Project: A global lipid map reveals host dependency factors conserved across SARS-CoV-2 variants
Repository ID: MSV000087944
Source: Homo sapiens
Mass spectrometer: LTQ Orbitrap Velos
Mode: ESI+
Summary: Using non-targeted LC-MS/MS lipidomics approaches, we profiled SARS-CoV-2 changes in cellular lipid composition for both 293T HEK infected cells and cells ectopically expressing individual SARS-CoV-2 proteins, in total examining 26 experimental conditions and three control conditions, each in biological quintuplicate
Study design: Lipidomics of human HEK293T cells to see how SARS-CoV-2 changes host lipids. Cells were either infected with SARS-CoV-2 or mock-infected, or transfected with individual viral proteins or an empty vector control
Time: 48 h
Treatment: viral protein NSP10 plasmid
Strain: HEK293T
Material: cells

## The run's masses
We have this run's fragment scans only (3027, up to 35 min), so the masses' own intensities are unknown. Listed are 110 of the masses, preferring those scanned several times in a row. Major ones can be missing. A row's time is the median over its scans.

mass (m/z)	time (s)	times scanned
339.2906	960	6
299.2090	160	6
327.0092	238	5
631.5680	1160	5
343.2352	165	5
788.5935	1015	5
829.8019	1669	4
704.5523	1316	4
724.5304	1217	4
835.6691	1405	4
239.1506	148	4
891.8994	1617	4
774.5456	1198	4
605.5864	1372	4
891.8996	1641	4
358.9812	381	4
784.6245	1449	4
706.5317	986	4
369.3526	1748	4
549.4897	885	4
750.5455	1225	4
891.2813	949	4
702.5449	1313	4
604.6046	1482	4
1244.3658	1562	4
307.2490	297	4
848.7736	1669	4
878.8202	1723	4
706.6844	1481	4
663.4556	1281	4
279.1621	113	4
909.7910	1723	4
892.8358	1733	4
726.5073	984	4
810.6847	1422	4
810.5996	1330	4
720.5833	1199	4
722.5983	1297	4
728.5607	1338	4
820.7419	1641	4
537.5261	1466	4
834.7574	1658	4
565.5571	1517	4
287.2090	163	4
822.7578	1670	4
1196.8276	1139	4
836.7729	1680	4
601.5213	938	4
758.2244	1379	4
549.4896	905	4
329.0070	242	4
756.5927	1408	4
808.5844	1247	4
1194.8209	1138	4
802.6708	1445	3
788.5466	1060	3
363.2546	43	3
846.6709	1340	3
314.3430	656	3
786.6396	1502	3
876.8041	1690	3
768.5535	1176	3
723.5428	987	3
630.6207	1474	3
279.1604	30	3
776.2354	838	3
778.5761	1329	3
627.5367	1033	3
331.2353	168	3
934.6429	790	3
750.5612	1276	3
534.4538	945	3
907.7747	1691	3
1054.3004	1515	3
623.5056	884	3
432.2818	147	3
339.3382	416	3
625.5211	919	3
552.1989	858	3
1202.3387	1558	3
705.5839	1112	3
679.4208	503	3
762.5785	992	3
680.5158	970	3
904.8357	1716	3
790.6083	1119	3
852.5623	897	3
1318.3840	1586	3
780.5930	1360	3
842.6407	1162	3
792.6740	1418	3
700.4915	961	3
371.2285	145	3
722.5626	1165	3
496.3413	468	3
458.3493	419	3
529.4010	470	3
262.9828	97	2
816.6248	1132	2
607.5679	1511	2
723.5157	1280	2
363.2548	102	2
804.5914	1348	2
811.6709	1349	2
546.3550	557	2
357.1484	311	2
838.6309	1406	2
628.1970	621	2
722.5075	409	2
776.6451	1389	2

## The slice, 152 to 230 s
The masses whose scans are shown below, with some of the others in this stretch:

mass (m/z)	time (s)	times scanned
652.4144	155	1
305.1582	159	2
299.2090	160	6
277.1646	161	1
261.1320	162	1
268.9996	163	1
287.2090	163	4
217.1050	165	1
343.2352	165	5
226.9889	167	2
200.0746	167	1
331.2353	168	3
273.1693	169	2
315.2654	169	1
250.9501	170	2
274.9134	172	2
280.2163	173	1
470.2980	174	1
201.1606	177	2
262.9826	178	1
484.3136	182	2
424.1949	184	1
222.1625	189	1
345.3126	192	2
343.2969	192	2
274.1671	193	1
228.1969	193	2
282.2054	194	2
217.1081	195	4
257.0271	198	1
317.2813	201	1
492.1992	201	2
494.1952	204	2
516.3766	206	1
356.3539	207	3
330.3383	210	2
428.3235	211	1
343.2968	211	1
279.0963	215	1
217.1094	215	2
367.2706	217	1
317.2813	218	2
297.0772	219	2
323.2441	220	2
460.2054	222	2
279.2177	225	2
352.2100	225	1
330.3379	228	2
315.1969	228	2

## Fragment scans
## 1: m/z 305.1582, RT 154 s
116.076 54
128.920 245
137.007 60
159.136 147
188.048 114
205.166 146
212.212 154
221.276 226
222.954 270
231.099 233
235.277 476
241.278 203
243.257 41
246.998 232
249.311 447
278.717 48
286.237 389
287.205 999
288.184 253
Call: Best ion formula, uncertain: C12H26NaO7+. Another ion of the same compound would help confirm this. Some main peaks are unassigned, so the spectrum may be mixed.

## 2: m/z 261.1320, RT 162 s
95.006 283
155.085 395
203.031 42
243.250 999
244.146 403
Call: Best ion formula, uncertain: C10H22NaO6+. A better scan would help confirm this. Some main peaks are unassigned, so the spectrum may be mixed.

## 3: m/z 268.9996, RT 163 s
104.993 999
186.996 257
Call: Reads as salt cluster ion (C6H9O6Na4+). (p = 0.97)

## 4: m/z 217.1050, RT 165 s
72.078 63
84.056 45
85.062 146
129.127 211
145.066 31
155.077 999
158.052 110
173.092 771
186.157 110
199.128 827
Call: Mass differences fit C5H8O4 to 85.062. By mass alone: 173.092 C7H13N2O3+. Formula: undetermined. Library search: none.

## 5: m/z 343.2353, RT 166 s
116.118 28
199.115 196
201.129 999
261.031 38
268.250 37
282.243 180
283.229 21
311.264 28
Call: Ranked ion formulas (unconfirmed): C16H31N4O4+ 0.13. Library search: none.

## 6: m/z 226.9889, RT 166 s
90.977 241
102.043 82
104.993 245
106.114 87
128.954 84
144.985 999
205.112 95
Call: Likely inorganic or metal-containing ion. (p = 0.80)

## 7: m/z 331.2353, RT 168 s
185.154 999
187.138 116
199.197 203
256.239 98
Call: Ranked ion formulas (unconfirmed): C15H31N4O4+ 0.19. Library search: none.

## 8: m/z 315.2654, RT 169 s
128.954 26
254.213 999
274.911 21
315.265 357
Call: Ranked ion formulas (unconfirmed): C17H35N2O3+ 0.49. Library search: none.

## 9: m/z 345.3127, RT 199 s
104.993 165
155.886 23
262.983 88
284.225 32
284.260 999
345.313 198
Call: Ranked ion formulas (unconfirmed): C19H41N2O3+ 0.10. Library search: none.

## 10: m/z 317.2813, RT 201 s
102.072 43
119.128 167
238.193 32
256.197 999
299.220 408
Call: Best ion formula, uncertain: C17H37N2O3+. A better scan would help confirm this. Some main peaks are unassigned, so the spectrum may be mixed.

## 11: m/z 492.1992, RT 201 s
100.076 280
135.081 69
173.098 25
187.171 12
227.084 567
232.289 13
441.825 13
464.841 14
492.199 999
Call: By mass alone: 135.081 C9H11O+, 100.076 C5H10NO+. Formula: undetermined. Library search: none.

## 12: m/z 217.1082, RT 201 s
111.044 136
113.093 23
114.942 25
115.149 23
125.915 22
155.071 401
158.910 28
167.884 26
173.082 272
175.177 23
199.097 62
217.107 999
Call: Mass differences fit H2O to 199.097. Ranked ion formulas (unconfirmed): C10H17O5+ 0.89. The first would be C10H16O5 as [M+H]+. If C10H17O5+: fragments: 199.097 C10H15O4+, 173.082 C8H13O4+, 155.071 C8H11O3+, 111.044 C6H7O2+. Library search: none.

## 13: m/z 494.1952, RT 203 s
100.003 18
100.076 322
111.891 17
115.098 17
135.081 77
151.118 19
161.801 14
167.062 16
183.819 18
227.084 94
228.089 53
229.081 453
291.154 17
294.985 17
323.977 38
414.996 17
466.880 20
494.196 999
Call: By mass alone: 135.081 C9H11O+, 100.076 C5H10NO+. Formula: undetermined. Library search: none.

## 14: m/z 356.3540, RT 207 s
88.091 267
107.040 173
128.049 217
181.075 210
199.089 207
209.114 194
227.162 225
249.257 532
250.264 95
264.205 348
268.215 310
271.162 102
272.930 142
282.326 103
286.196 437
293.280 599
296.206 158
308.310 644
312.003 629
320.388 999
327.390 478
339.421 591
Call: Best ion formula, uncertain: C22H46NO2+. Some main peaks are unassigned, so the spectrum may be mixed.

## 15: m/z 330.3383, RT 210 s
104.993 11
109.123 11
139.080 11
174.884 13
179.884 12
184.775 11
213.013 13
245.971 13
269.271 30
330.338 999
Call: Best ion formula, uncertain: C20H44NO2+.

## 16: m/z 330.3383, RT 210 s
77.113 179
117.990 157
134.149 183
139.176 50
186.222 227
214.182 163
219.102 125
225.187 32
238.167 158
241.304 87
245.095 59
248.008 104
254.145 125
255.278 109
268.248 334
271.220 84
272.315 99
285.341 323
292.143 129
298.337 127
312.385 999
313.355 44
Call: Best ion formula, uncertain: C20H44NO2+. Some main peaks are unassigned, so the spectrum may be mixed.

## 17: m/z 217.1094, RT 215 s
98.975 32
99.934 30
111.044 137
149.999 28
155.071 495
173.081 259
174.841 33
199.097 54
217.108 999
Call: By mass alone: 173.081 C8H13O4+, 155.071 C8H11O3+, 111.044 C6H7O2+. Formula: undetermined. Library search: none.

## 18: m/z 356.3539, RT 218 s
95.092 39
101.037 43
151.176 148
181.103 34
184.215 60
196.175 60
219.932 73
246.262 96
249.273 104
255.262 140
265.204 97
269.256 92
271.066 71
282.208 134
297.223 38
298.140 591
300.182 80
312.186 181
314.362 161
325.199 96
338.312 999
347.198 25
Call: Best ion formula, uncertain: C22H46NO2+. Some main peaks are unassigned, so the spectrum may be mixed.

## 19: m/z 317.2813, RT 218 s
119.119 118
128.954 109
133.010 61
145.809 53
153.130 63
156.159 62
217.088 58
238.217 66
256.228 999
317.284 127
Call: Ion C17H37N2O3+, likely [M+H]+ of C17H36N2O3; structure open. A better scan would help confirm this. (p = 0.78).
Peak formulas, by exact mass: 317.284 C17H37N2O3+ precursor; 256.228 C15H30NO2+ loss of C2H7NO; 238.217 C15H28NO+; 119.119 C5H15N2O+ loss of C12H22O2
Candidates for C17H36N2O3 [M+H]+, with the chance of each: O=C(CCCCCCCCCCCO)NCCCNCCO (in silico) (6%); CCCCCCCCCC(O)CC(=O)NCCCNCCO (in silico) (6%); other (88%)

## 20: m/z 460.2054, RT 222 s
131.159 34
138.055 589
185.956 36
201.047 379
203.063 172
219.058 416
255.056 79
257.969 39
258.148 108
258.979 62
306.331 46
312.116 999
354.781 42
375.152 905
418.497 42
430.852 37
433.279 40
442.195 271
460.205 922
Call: Mass differences fit H2O to 442.195. By mass alone: 138.055 C7H8NO2+. Formula: undetermined. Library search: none.

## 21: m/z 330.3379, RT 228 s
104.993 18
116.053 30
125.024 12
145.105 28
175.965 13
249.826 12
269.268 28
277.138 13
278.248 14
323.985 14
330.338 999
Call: Best ion formula, uncertain: C20H44NO2+.

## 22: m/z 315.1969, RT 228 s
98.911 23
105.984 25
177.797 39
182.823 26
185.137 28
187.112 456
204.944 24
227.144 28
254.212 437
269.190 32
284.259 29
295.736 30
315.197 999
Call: Best ion formula, uncertain: C20H27O3+. A better scan would help confirm this. (p = 0.69).
Peak formulas, by exact mass: 315.197 C20H27O3+ precursor; 227.144 C16H19O+ loss of C4H8O2; 187.112 C13H15O+ loss of C7H12O2
Candidates for C20H26O3 [M+H]+, with the chance of each: CC(C)c1ccc2c(c1)C(=O)CC1C(C)(C(=O)O)CCCC21C (10%); other (90%)

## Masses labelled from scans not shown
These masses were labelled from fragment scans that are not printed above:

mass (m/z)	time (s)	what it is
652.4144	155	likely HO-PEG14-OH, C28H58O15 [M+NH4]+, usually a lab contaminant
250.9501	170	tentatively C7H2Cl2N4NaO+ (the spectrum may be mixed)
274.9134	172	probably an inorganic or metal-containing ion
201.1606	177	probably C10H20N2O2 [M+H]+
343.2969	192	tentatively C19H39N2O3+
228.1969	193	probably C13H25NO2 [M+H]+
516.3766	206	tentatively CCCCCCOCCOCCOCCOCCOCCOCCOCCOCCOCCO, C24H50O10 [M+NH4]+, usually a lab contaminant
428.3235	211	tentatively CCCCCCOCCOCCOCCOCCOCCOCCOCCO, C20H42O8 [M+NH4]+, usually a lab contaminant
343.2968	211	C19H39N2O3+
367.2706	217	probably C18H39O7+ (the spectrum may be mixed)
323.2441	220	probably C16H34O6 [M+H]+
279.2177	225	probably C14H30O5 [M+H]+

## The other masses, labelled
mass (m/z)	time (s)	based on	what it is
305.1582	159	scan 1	tentatively C12H26NaO7+ (the spectrum may be mixed)
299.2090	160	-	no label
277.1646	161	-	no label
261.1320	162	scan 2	tentatively C10H22NaO6+ (the spectrum may be mixed)
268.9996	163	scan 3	probably a salt cluster ion
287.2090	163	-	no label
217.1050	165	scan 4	no label
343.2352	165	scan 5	no label
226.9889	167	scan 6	probably an inorganic or metal-containing ion
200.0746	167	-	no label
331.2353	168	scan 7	no label
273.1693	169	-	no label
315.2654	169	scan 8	no label
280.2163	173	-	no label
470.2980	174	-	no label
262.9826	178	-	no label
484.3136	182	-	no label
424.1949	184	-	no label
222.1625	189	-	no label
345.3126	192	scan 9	no label
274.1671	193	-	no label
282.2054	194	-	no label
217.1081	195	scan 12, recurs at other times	no label (perhaps background, or a peak's tail)
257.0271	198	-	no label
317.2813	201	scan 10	tentatively C17H37N2O3+ (the spectrum may be mixed)
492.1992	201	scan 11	no label
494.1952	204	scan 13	no label
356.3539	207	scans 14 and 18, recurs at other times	tentatively C22H46NO2+ (the spectrum may be mixed) (perhaps background, or a peak's tail)
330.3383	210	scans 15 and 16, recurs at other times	tentatively C20H44NO2+ (perhaps background, or a peak's tail)
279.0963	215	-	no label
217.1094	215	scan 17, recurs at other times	no label (perhaps background, or a peak's tail)
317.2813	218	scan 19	probably C17H36N2O3 [M+H]+
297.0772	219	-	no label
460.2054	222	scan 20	no label
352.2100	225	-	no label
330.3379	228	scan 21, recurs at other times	tentatively C20H44NO2+ (perhaps background, or a peak's tail)
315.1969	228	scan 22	tentatively C20H27O3+